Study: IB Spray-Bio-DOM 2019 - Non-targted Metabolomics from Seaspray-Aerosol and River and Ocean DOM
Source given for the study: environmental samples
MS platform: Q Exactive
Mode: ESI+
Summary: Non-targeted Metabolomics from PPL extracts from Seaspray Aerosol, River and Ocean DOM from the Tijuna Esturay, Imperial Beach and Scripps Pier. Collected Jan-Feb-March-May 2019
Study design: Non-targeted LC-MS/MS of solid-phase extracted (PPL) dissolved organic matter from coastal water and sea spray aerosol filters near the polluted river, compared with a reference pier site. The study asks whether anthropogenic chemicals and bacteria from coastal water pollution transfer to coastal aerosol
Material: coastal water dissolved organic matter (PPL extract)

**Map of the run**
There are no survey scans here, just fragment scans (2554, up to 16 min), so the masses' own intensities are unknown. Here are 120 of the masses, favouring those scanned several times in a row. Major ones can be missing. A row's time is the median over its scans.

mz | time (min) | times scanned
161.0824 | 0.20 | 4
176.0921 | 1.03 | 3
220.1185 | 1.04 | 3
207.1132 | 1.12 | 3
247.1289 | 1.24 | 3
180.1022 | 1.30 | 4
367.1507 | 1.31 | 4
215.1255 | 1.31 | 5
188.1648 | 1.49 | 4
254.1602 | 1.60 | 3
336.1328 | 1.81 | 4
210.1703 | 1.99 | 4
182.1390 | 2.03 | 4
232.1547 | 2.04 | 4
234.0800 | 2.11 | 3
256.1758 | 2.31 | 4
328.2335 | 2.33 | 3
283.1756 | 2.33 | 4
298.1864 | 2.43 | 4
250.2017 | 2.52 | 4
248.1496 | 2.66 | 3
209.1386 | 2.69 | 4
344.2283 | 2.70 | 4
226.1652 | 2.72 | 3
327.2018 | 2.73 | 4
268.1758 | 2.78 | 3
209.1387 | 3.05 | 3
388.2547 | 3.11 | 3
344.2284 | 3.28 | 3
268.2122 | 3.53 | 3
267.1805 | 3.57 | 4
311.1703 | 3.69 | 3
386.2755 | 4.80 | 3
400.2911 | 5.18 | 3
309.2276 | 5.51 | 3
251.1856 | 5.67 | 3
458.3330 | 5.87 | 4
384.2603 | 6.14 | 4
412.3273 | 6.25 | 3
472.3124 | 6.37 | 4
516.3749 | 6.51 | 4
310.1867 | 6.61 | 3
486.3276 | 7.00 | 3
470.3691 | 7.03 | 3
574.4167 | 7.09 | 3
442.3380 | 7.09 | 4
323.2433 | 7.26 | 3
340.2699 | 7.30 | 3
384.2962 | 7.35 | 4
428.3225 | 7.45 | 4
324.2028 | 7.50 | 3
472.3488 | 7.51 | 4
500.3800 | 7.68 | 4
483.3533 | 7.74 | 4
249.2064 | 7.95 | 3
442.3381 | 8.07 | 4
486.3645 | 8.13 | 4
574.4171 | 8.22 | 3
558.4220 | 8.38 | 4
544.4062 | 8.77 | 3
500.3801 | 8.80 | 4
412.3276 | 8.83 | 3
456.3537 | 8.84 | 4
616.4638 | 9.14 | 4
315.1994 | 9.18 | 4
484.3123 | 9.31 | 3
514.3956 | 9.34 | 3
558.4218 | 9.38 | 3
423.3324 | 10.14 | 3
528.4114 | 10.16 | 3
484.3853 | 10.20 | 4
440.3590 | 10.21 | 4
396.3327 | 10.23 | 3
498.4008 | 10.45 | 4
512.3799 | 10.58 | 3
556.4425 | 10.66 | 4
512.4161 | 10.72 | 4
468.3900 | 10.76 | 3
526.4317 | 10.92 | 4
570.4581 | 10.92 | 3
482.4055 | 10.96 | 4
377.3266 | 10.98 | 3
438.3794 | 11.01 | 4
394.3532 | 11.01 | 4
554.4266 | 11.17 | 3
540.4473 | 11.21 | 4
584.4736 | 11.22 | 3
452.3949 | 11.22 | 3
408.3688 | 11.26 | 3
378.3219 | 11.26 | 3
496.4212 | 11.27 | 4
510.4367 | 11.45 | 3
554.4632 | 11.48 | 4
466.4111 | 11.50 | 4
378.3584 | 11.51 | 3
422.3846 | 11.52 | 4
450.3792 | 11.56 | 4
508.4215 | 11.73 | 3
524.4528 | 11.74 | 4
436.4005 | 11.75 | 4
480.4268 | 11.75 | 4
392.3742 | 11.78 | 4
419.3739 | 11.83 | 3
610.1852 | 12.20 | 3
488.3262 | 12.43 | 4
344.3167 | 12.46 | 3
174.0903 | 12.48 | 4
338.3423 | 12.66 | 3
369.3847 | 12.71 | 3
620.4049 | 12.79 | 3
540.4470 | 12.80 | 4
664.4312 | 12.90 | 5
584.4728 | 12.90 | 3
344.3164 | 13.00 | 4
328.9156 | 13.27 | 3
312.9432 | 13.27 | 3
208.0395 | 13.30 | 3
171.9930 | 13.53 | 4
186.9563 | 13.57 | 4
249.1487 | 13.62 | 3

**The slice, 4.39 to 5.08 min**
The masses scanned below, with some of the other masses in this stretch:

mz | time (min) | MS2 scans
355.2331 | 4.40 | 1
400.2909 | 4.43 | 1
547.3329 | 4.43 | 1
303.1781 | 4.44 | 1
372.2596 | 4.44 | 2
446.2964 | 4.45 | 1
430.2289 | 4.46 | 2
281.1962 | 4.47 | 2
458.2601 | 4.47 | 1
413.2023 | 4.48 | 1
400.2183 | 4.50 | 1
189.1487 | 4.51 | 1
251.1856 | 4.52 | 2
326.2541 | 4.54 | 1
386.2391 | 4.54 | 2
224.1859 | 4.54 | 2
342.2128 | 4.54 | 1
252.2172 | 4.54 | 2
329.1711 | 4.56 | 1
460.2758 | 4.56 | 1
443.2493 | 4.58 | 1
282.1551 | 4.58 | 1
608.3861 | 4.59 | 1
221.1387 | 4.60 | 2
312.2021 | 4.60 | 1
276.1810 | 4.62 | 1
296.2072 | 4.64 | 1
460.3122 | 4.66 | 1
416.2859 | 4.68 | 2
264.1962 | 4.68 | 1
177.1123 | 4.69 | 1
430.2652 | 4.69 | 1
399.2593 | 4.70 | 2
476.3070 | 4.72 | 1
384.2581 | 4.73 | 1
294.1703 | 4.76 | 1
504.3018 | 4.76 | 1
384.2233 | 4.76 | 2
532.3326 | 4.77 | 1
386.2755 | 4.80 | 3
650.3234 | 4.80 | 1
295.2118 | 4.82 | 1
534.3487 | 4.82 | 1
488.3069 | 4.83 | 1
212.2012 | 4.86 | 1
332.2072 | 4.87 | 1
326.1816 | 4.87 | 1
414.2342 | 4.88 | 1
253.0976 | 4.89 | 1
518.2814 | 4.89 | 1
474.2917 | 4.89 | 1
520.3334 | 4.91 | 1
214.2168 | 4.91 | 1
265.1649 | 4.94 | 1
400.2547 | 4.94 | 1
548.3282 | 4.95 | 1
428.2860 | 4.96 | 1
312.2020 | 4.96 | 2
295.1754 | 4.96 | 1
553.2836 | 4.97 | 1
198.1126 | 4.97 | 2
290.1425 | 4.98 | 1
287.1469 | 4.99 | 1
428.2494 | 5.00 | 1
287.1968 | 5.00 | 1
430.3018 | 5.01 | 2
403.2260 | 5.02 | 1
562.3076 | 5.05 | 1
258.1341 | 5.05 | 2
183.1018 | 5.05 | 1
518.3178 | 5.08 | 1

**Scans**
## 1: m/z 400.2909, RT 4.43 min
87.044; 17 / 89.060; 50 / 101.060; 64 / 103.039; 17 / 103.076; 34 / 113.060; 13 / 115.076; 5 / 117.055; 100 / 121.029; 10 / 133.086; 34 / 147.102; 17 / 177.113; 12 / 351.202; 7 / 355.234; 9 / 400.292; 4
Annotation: Ion formula probably C18H42NO8+. This spectrum alone may not be enough to confirm it.
Peak formulas, by exact mass:
- 400.292 = C18H42NO8+ precursor
- 355.234 = C16H35O8+
- 177.113 = C8H17O4+
- 147.102 = C7H15O3+
- 121.029 = C7H5O2+
- 117.055 = C5H9O3+
- 115.076 = C6H11O2+
- 113.060 = C6H9O2+
- 103.076 = C5H11O2+
- 103.039 = C4H7O3+
- 101.060 = C5H9O2+
- 89.060 = C4H9O2+
- 87.044 = C4H7O2+

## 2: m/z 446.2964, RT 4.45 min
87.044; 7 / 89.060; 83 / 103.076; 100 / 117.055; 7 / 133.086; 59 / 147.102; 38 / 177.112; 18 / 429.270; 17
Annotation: [M+NH4]+ of C19H40O10, probably nonaethylene glycol monomethyl ether, COCCOCCOCCOCCOCCOCCOCCOCCOCCO.
Possible structures for C19H40O10 [M+NH4]+ (probability):
- nonaethylene glycol monomethyl ether, COCCOCCOCCOCCOCCOCCOCCOCCOCCO 0.73
- something else 0.27
Peak formulas, by exact mass:
- 429.270 = C19H41O10+
- 177.112 = C8H17O4+
- 147.102 = C7H15O3+ (*CCOCCOCCOC)
- 117.055 = C5H9O3+
- 103.076 = C5H11O2+ (*CCOCCOC)
- 89.060 = C4H9O2+
- 87.044 = C4H7O2+

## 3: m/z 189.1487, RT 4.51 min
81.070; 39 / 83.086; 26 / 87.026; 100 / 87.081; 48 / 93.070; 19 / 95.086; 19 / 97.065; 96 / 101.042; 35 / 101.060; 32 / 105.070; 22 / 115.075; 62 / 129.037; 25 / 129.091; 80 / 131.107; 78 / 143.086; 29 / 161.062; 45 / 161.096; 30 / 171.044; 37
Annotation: Ion formula C10H21O3+; adduct and structure open.
Peak formulas, by exact mass:
- 131.107 = C7H15O2+
- 129.091 = C7H13O2+
- 115.075 = C6H11O2+
- 105.070 = C8H9+
- 101.060 = C5H9O2+
- 97.065 = C6H9O+
- 95.086 = C7H11+
- 93.070 = C7H9+
- 87.081 = C5H11O+
- 83.086 = C6H11+
- 81.070 = C6H9+

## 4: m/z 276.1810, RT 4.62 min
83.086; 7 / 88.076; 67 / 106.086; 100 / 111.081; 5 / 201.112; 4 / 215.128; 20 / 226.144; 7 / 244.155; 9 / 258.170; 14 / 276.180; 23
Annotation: C13H26NO5+; most likely C13H25NO5 as [M+H]+. No structure assigned.
Peak formulas, by exact mass:
- 276.180 = C13H26NO5+ precursor
- 258.170 = C13H24NO4+
- 244.155 = C12H22NO4+
- 226.144 = C12H20NO3+
- 215.128 = C11H19O4+
- 201.112 = C10H17O4+
- 111.081 = C7H11O+
- 106.086 = C4H12NO2+
- 88.076 = C4H10NO+
- 83.086 = C6H11+

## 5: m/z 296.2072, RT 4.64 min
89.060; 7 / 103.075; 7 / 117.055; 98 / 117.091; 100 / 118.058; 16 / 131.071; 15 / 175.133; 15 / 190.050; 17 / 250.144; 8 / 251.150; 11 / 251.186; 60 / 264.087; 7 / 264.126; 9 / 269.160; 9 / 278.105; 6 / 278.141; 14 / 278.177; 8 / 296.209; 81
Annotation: C13H30NO6+; most likely C13H26O6 as [M+NH4]+. No structure assigned.
Peak formulas, by exact mass:
- 296.209 = C13H30NO6+ precursor
- 251.186 = C12H27O5+
- 251.150 = C11H23O6+
- 175.133 = C9H19O3+
- 131.071 = C6H11O3+
- 117.091 = C6H13O2+
- 117.055 = C5H9O3+
- 103.075 = C5H11O2+
- 89.060 = C4H9O2+

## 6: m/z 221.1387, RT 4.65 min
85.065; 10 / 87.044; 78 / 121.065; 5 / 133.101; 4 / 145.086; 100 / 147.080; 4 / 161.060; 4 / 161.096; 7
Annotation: C10H21O5+; most likely C10H20O5 as [M+H]+. No structure assigned.
Peak formulas, by exact mass:
- 145.086 = C7H13O3+
- 121.065 = C8H9O+
- 87.044 = C4H7O2+
- 85.065 = C5H9O+

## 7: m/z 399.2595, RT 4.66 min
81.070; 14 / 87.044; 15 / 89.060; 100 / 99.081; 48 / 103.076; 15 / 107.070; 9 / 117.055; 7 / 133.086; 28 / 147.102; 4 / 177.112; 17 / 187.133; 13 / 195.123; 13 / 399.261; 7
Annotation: C18H39O9+; most likely C18H38O9 as [M+H]+. No structure assigned.
Possible structures for C18H38O9 [M+H]+ (probability):
- CCC(CO)(COCCOCCOCCO)COCCOCCOCCO (in silico) 0.08
- CCC(COCCOCCO)(COCCOCCO)COCCOCCO 0.05
- something else 0.87
Peak formulas, by exact mass:
- 399.261 = C18H39O9+ precursor
- 195.123 = C8H19O5+
- 187.133 = C10H19O3+
- 177.112 = C8H17O4+
- 147.102 = C7H15O3+
- 117.055 = C5H9O3+
- 107.070 = C4H11O3+
- 103.076 = C5H11O2+
- 99.081 = C6H11O+
- 89.060 = C4H9O2+
- 87.044 = C4H7O2+
- 81.070 = C6H9+

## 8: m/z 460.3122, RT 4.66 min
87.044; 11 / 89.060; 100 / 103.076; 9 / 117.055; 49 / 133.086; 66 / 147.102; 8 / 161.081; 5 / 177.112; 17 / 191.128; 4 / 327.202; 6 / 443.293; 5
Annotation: C20H46NO10+; most likely C20H42O10 as [M+NH4]+. No structure assigned.
Possible structures for C20H42O10 [M+NH4]+ (probability):
- CC(O)COC(C)COCCOCCOCCOCCOCCOCCOCCO (in silico) 0.09
- CC(CO)OCC(C)OCCOCCOCCOCCOCCOCCOCCO (in silico) 0.06
- something else 0.85
Peak formulas, by exact mass:
- 327.202 = C14H31O8+
- 191.128 = C9H19O4+
- 177.112 = C8H17O4+
- 161.081 = C7H13O4+
- 147.102 = C7H15O3+
- 117.055 = C5H9O3+
- 103.076 = C5H11O2+
- 89.060 = C4H9O2+
- 87.044 = C4H7O2+

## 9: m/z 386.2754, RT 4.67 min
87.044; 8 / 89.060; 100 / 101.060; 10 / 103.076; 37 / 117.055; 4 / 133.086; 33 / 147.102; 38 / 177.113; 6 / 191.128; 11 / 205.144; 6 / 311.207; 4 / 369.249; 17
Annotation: C17H40NO8+; most likely C17H36O8 as [M+NH4]+. No structure assigned.
Peak formulas, by exact mass:
- 369.249 = C17H37O8+
- 311.207 = C14H31O7+
- 205.144 = C10H21O4+
- 191.128 = C9H19O4+
- 177.113 = C8H17O4+
- 147.102 = C7H15O3+
- 117.055 = C5H9O3+
- 103.076 = C5H11O2+
- 101.060 = C5H9O2+
- 89.060 = C4H9O2+
- 87.044 = C4H7O2+

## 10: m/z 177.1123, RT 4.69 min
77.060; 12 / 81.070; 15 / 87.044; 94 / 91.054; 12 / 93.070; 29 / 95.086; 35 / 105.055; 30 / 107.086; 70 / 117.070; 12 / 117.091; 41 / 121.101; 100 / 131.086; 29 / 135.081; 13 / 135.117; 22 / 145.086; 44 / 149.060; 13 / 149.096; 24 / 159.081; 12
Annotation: C8H17O4+; most likely C8H16O4 as [M+H]+. No structure assigned.
Peak formulas, by exact mass:
- 145.086 = C7H13O3+
- 117.091 = C6H13O2+
- 105.055 = C4H9O3+
- 95.086 = C7H11+
- 93.070 = C7H9+
- 91.054 = C7H7+
- 87.044 = C4H7O2+
- 81.070 = C6H9+
- 77.060 = C3H9O2+

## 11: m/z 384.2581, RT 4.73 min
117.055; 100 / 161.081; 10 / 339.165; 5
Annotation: C17H38NO8+; most likely C17H34O8 as [M+NH4]+. No structure assigned.
Peak formulas, by exact mass:
- 161.081 = C7H13O4+
- 117.055 = C5H9O3+

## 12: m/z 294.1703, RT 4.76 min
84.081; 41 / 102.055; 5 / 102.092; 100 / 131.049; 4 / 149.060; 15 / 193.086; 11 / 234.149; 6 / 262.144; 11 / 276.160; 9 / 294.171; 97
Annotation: Ion formula C16H24NO4+; adduct and structure open.
Peak formulas, by exact mass:
- 294.171 = C16H24NO4+ precursor
- 276.160 = C16H22NO3+
- 262.144 = C15H20NO3+
- 234.149 = C14H20NO2+
- 193.086 = C11H13O3+
- 149.060 = C9H9O2+
- 131.049 = C9H7O+
- 102.092 = C5H12NO+
- 102.055 = C4H8NO2+
- 84.081 = C5H10N+

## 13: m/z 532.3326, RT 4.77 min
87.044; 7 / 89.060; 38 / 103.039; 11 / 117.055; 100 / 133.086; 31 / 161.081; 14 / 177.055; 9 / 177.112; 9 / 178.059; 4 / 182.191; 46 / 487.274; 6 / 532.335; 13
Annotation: Ion formula C23H50NO12+; adduct and structure open.
Peak formulas, by exact mass:
- 532.335 = C23H50NO12+ precursor
- 487.274 = C21H43O12+
- 182.191 = C12H24N+
- 177.112 = C8H17O4+
- 177.055 = C10H9O3+
- 161.081 = C7H13O4+
- 117.055 = C5H9O3+
- 103.039 = C4H7O3+
- 89.060 = C4H9O2+
- 87.044 = C4H7O2+

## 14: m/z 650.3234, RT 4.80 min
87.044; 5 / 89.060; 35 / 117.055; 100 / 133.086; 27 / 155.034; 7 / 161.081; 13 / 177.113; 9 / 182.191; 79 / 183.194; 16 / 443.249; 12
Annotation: Ion formula C26H52NO17+; adduct and structure open. Likely class: Organooxygen compounds.
Peak formulas, by exact mass:
- 443.249 = C19H39O11+
- 182.191 = C12H24N+
- 177.113 = C8H17O4+
- 161.081 = C7H13O4+
- 155.034 = C7H7O4+
- 117.055 = C5H9O3+
- 89.060 = C4H9O2+
- 87.044 = C4H7O2+

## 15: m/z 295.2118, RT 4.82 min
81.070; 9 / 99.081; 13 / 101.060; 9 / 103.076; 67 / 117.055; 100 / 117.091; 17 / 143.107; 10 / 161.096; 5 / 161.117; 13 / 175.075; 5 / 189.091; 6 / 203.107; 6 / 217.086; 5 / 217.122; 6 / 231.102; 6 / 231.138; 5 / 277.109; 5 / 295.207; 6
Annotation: C14H31O6+; most likely C14H30O6 as [M+H]+. No structure assigned.
Peak formulas, by exact mass:
- 161.117 = C8H17O3+
- 161.096 = C11H13O+
- 143.107 = C8H15O2+
- 117.091 = C6H13O2+
- 117.055 = C5H9O3+
- 103.076 = C5H11O2+
- 101.060 = C5H9O2+
- 99.081 = C6H11O+
- 81.070 = C6H9+

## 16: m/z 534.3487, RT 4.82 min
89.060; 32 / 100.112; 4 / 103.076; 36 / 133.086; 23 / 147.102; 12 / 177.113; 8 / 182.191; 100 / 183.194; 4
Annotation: Ion formula C23H52NO12+; adduct and structure open.
Peak formulas, by exact mass:
- 182.191 = C12H24N+
- 177.113 = C8H17O4+
- 147.102 = C7H15O3+
- 103.076 = C5H11O2+
- 89.060 = C4H9O2+

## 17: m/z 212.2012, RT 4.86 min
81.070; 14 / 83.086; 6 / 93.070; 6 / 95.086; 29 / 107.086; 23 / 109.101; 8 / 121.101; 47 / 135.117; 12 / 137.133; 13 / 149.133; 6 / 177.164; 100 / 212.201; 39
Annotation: Ion formula C13H26NO+; adduct and structure open.
Peak formulas, by exact mass:
- 212.201 = C13H26NO+ precursor
- 177.164 = C13H21+
- 149.133 = C11H17+
- 137.133 = C10H17+
- 135.117 = C10H15+
- 109.101 = C8H13+
- 107.086 = C8H11+
- 95.086 = C7H11+
- 93.070 = C7H9+
- 83.086 = C6H11+
- 81.070 = C6H9+

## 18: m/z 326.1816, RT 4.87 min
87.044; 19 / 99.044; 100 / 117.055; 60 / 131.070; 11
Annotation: C13H28NO8+; most likely C13H24O8 as [M+NH4]+. No structure assigned.
Possible structures for C13H24O8 [M+NH4]+ (probability):
- COC(=O)CCOCCOCCOCCOCCC(=O)O 0.26
- COC(=O)CCOCCOCCOCCOCC(=O)OC 0.16
- something else 0.58
Peak formulas, by exact mass:
- 131.070 = C6H11O3+
- 117.055 = C5H9O3+
- 99.044 = C5H7O2+
- 87.044 = C4H7O2+

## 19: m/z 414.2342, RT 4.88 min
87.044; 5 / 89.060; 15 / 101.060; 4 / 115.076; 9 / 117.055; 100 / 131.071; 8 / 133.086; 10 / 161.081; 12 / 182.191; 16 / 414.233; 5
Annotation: C17H36NO10+; most likely C17H32O10 as [M+NH4]+. No structure assigned.
Possible structures for C17H32O10 [M+NH4]+ (probability):
- CCOC(=O)COCCOCCOCCOCCOCCOCC(=O)OC (in silico) 0.16
- COC(=O)CCOCCOCCOCCOCCOCCOCCC(=O)O 0.03
- something else 0.81
Peak formulas, by exact mass:
- 414.233 = C17H36NO10+ precursor
- 182.191 = C12H24N+
- 161.081 = C7H13O4+
- 131.071 = C6H11O3+
- 117.055 = C5H9O3+
- 115.076 = C6H11O2+
- 101.060 = C5H9O2+
- 89.060 = C4H9O2+
- 87.044 = C4H7O2+

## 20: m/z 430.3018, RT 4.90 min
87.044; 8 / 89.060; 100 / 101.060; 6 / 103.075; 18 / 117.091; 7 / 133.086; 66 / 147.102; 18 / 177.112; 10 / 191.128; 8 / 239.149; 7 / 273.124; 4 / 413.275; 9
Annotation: C19H44NO9+; most likely C19H40O9 as [M+NH4]+. No structure assigned.
Peak formulas, by exact mass:
- 413.275 = C19H41O9+
- 239.149 = C10H23O6+
- 191.128 = C9H19O4+
- 177.112 = C8H17O4+
- 147.102 = C7H15O3+
- 117.091 = C6H13O2+
- 103.075 = C5H11O2+
- 101.060 = C5H9O2+
- 89.060 = C4H9O2+
- 87.044 = C4H7O2+

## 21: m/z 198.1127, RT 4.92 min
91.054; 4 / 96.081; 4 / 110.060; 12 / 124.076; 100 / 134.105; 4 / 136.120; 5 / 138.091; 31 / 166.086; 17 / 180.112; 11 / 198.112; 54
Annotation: Ion formula C10H16NO3+; adduct and structure open.
Peak formulas, by exact mass:
- 198.112 = C10H16NO3+ precursor
- 166.086 = C9H12NO2+
- 138.091 = C8H12NO+
- 124.076 = C7H10NO+
- 110.060 = C6H8NO+
- 96.081 = C6H10N+
- 91.054 = C7H7+

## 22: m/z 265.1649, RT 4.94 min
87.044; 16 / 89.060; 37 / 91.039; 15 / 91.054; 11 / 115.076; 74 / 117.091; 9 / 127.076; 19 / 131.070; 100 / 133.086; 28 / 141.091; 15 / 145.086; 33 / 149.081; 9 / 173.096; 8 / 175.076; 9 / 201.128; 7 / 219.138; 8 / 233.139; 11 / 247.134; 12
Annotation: Ion formula C12H25O6+; adduct and structure open.
Peak formulas, by exact mass:
- 233.139 = C11H21O5+
- 149.081 = C6H13O4+
- 145.086 = C7H13O3+
- 141.091 = C8H13O2+
- 131.070 = C6H11O3+
- 127.076 = C7H11O2+
- 117.091 = C6H13O2+
- 115.076 = C6H11O2+
- 91.054 = C7H7+
- 91.039 = C3H7O3+
- 89.060 = C4H9O2+
- 87.044 = C4H7O2+

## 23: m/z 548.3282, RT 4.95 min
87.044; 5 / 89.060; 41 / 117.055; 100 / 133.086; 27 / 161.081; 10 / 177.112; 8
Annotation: [M+NH4]+ of C23H46O13, probably COC(=O)COCCOCCOCCOCCOCCOCCOCCOCCOCCOCCO. Likely class: Carboxylic acids and derivatives.
Possible structures for C23H46O13 [M+NH4]+ (probability):
- COC(=O)COCCOCCOCCOCCOCCOCCOCCOCCOCCOCCO 0.73
- O=C(O)CCOCCOCCOCCOCCOCCOCCOCCOCCOCCOCCO 0.04
- something else 0.23
Peak formulas, by exact mass:
- 177.112 = C8H17O4+ (*CCOCCOCCOCCO)
- 161.081 = C7H13O4+
- 117.055 = C5H9O3+
- 89.060 = C4H9O2+ (*CCOCCO)
- 87.044 = C4H7O2+

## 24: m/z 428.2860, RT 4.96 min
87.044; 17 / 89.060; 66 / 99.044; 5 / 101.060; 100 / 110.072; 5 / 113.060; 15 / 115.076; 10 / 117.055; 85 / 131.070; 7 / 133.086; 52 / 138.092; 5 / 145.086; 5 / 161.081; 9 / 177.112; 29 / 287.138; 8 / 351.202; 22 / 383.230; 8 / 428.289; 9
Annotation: Ion formula probably C19H42NO9+.
Possible structures for C19H38O9 [M+NH4]+ (probability):
- CC(C)(C)OC(=O)CCOCCOCCOCCOCCOCCOCCO 0.07
- COC(=O)CCOCCOCCOCCOCCOCCOCCOC(C)C 0.07
- something else 0.86
Peak formulas, by exact mass:
- 428.289 = C19H42NO9+ precursor
- 351.202 = C16H31O8+
- 177.112 = C8H17O4+
- 161.081 = C7H13O4+
- 145.086 = C7H13O3+
- 131.070 = C6H11O3+
- 117.055 = C5H9O3+
- 115.076 = C6H11O2+
- 113.060 = C6H9O2+
- 101.060 = C5H9O2+
- 99.044 = C5H7O2+
- 89.060 = C4H9O2+
- 87.044 = C4H7O2+

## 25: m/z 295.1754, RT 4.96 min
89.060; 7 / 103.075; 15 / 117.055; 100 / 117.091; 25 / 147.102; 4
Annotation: C13H27O7+; most likely C13H26O7 as [M+H]+. No structure assigned. Likely class: Carboxylic acids and derivatives.
Possible structures for C13H26O7 [M+H]+ (probability):
- CCOCCOCCOCCOCCOCC(=O)OC 0.27
- something else 0.73
Peak formulas, by exact mass:
- 147.102 = C7H15O3+
- 117.091 = C6H13O2+
- 117.055 = C5H9O3+
- 103.075 = C5H11O2+
- 89.060 = C4H9O2+

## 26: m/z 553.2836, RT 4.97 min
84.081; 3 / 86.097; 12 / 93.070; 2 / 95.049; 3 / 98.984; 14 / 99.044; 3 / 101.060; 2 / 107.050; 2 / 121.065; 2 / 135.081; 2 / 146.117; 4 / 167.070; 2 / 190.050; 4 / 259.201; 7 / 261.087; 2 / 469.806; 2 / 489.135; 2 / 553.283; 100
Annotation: Appears at about the same time as scan 23, and the two masses fit one molecule, C23H46O13, as [M+NH4]+ there and [M+Na]+ here. From this scan alone: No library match. No formula scored well. By mass alone: 135.081 C9H11O+, 121.065 C8H9O+, 101.060 C5H9O2+, 99.044 C5H7O2+, 95.049 C6H7O+, 93.070 C7H9+, 86.097 C5H12N+, 84.081 C5H10N+.

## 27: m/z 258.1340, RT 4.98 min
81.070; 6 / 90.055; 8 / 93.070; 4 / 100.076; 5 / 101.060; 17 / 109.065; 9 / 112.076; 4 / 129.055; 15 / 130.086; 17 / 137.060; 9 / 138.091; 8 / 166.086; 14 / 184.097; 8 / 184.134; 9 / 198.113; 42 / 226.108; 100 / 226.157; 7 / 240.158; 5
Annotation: Ion formula C12H20NO5+; adduct and structure open.
Peak formulas, by exact mass:
- 226.108 = C11H16NO4+
- 198.113 = C10H16NO3+
- 184.134 = C10H18NO2+
- 184.097 = C9H14NO3+
- 166.086 = C9H12NO2+
- 138.091 = C8H12NO+
- 137.060 = C8H9O2+
- 130.086 = C6H12NO2+
- 129.055 = C6H9O3+
- 112.076 = C6H10NO+
- 109.065 = C7H9O+
- 101.060 = C5H9O2+
- 100.076 = C5H10NO+
- 93.070 = C7H9+
- 90.055 = C3H8NO2+
- 81.070 = C6H9+

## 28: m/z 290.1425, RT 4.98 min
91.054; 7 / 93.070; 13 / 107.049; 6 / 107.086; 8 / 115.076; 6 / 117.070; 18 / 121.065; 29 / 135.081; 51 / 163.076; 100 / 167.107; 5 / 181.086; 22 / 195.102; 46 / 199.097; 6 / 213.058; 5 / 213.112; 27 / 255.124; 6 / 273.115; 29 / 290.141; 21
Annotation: Formula only (level 4): ion C13H24NO4S+; adduct uncertain.
Peak formulas, by exact mass:
- 290.141 = C13H24NO4S+ precursor
- 213.112 = C11H17O4+
- 213.058 = C10H13O3S+
- 199.097 = C10H15O4+
- 195.102 = C11H15O3+
- 181.086 = C10H13O3+
- 167.107 = C10H15O2+
- 163.076 = C10H11O2+
- 135.081 = C9H11O+
- 121.065 = C8H9O+
- 117.070 = C9H9+
- 115.076 = C6H11O2+
- 107.086 = C8H11+
- 107.049 = C7H7O+
- 93.070 = C7H9+
- 91.054 = C7H7+

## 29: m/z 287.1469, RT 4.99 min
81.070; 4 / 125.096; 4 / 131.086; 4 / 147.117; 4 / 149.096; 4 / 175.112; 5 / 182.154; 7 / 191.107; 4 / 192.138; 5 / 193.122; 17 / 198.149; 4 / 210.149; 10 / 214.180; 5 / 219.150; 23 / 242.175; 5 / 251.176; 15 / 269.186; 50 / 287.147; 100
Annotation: Ion formula C12H24NaO6+; adduct and structure open. This ion alone may not settle the call.

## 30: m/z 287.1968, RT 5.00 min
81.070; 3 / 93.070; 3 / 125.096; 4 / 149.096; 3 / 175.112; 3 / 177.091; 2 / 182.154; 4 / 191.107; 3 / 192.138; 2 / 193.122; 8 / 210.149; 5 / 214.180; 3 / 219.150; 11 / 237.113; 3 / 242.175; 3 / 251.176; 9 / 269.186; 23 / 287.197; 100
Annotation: Ion formula probably C14H27N2O4+.
Peak formulas, by exact mass:
- 287.197 = C14H27N2O4+ precursor
- 269.186 = C14H25N2O3+
- 251.176 = C14H23N2O2+
- 242.175 = C13H24NO3+
- 219.150 = C13H19N2O+
- 214.180 = C12H24NO2+
- 210.149 = C12H20NO2+
- 193.122 = C12H17O2+
- 192.138 = C12H18NO+
- 191.107 = C12H15O2+
- 182.154 = C11H20NO+
- 177.091 = C11H13O2+
- 175.112 = C12H15O+
- 149.096 = C10H13O+
- 125.096 = C8H13O+
- 93.070 = C7H9+
- 81.070 = C6H9+

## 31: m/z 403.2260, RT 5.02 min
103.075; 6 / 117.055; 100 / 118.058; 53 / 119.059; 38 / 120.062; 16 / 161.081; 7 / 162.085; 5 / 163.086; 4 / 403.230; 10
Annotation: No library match. No formula scored well. By mass alone: 161.081 C7H13O4+, 117.055 C5H9O3+, 103.075 C5H11O2+.

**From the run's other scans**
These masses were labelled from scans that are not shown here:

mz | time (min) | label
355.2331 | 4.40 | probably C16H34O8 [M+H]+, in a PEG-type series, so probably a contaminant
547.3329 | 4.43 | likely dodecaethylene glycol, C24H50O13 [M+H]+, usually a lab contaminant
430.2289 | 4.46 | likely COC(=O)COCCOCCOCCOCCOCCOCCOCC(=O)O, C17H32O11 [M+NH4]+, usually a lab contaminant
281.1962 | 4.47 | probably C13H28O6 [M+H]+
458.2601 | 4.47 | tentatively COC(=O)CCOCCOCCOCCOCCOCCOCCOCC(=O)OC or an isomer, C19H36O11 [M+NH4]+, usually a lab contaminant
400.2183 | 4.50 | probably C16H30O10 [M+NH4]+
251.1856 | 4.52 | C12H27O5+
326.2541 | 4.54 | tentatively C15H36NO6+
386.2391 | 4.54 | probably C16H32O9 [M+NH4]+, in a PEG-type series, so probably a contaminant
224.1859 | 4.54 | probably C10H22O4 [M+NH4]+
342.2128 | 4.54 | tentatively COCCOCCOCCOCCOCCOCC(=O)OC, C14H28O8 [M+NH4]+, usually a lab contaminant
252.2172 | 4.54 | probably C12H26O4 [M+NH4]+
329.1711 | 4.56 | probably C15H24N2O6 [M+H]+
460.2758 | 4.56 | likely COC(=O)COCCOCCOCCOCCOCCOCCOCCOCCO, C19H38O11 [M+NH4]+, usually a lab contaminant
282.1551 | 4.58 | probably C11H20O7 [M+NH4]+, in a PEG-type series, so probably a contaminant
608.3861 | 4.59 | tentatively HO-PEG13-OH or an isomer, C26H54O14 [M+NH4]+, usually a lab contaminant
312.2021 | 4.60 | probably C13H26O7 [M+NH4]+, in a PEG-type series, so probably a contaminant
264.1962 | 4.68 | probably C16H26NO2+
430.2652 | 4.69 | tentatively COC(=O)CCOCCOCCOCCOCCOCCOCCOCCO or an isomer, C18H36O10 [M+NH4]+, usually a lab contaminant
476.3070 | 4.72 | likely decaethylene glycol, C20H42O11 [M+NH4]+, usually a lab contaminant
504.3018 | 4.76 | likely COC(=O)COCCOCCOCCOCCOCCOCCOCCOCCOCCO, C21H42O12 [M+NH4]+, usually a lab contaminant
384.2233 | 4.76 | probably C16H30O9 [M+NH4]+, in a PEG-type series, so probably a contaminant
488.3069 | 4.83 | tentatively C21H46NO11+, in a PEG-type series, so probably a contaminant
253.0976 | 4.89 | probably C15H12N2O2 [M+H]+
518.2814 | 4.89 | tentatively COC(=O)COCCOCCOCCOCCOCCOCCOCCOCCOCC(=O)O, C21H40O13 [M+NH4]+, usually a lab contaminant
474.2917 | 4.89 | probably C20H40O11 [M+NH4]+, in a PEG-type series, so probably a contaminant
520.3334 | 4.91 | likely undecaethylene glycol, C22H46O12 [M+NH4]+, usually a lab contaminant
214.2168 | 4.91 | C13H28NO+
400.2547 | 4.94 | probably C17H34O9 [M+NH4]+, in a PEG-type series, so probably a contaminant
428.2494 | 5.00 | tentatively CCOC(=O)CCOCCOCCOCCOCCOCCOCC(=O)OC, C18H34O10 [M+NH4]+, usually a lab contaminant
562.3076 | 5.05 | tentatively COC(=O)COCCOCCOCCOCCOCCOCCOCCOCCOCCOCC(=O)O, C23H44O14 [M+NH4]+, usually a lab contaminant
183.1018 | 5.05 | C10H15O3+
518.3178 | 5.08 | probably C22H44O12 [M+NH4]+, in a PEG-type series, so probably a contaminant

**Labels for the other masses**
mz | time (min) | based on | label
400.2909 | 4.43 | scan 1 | tentatively C18H42NO8+
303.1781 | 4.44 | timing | probably [M+Na]+ of the molecule that gives 281.1962 (C13H28O6)
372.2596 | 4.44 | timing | probably [M+NH4]+ of the molecule that gives 355.2331 (C16H34O8), in a PEG-type series, so probably a contaminant
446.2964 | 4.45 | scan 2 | likely nonaethylene glycol monomethyl ether, C19H40O10 [M+NH4]+, usually a lab contaminant
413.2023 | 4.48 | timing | probably [M+H]+ of the molecule that gives 430.2289 (likely COC(=O)COCCOCCOCCOCCOCCOCCOCC(=O)O), usually a lab contaminant
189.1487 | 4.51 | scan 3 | C10H21O3+
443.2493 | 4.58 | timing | probably [M+H]+ of the molecule that gives 460.2758 (likely COC(=O)COCCOCCOCCOCCOCCOCCOCCOCCO), usually a lab contaminant
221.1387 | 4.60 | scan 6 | probably C10H20O5 [M+H]+, in a PEG-type series, so probably a contaminant
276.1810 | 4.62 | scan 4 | probably C13H25NO5 [M+H]+
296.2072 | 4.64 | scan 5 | probably C13H26O6 [M+NH4]+
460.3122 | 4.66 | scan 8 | probably C20H42O10 [M+NH4]+, in a PEG-type series, so probably a contaminant
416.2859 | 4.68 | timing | probably [M+NH4]+ of the molecule that gives 399.2593 (C18H38O9), in a PEG-type series, so probably a contaminant
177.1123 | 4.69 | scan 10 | probably C8H16O4 [M+H]+, in a PEG-type series, so probably a contaminant
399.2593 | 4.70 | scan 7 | probably C18H38O9 [M+H]+, in a PEG-type series, so probably a contaminant
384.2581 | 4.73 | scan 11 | probably C17H34O8 [M+NH4]+
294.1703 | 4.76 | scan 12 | C16H24NO4+
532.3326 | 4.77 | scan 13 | C23H50NO12+, in a PEG-type series, so probably a contaminant
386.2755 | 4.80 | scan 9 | probably C17H36O8 [M+NH4]+
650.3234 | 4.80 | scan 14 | C26H52NO17+
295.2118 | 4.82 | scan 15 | probably C14H30O6 [M+H]+
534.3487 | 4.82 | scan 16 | C23H52NO12+, in a PEG-type series, so probably a contaminant
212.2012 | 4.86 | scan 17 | C13H26NO+
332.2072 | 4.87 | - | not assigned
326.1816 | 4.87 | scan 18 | probably C13H24O8 [M+NH4]+, in a PEG-type series, so probably a contaminant
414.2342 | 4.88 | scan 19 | probably C17H32O10 [M+NH4]+, in a PEG-type series, so probably a contaminant
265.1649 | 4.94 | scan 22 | C12H25O6+, in a PEG-type series, so probably a contaminant
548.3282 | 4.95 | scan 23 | likely COC(=O)COCCOCCOCCOCCOCCOCCOCCOCCOCCOCCO, C23H46O13 [M+NH4]+, usually a lab contaminant
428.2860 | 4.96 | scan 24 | tentatively C19H42NO9+
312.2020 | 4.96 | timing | probably [M+NH4]+ of the molecule that gives 295.1754 (C13H26O7)
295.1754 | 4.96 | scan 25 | probably C13H26O7 [M+H]+
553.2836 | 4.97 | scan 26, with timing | probably [M+Na]+ of the molecule that gives 548.3282 (likely COC(=O)COCCOCCOCCOCCOCCOCCOCCOCCOCCOCCO), usually a lab contaminant
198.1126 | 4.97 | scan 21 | C10H16NO3+
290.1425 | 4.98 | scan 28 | C13H24NO4S+
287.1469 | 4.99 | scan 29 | probably C12H24NaO6+
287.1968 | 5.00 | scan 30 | tentatively C14H27N2O4+
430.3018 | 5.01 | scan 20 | probably C19H40O9 [M+NH4]+
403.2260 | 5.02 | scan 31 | not assigned
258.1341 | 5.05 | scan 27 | C12H20NO5+

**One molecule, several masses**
- At 4.40 min, 2 masses probably come from one molecule, C16H34O8, in a PEG-type series, so probably a contaminant: 355.2331 [M+H]+ and 372.2596 [M+NH4]+.
- At 4.46 min, 2 masses probably come from one molecule, likely COC(=O)COCCOCCOCCOCCOCCOCCOCC(=O)O (C17H32O11), usually a lab contaminant: 430.2289 [M+NH4]+ and 413.2023 [M+H]+.
- At 4.47 min, 2 masses probably come from one molecule, C13H28O6: 281.1962 [M+H]+ and 303.1781 [M+Na]+.
- At 4.56 min, 2 masses probably come from one molecule, likely COC(=O)COCCOCCOCCOCCOCCOCCOCCOCCO (C19H38O11), usually a lab contaminant: 460.2758 [M+NH4]+ and 443.2493 [M+H]+.
- At 4.70 min, 2 masses probably come from one molecule, C18H38O9, in a PEG-type series, so probably a contaminant: 399.2593 [M+H]+ and 416.2859 [M+NH4]+.
- At 4.95 min, 2 masses probably come from one molecule, likely COC(=O)COCCOCCOCCOCCOCCOCCOCCOCCOCCOCCO (C23H46O13), usually a lab contaminant: 548.3282 [M+NH4]+ and 553.2836 [M+Na]+.
- At 4.96 min, 2 masses probably come from one molecule, C13H26O7: 295.1754 [M+H]+ and 312.2020 [M+NH4]+.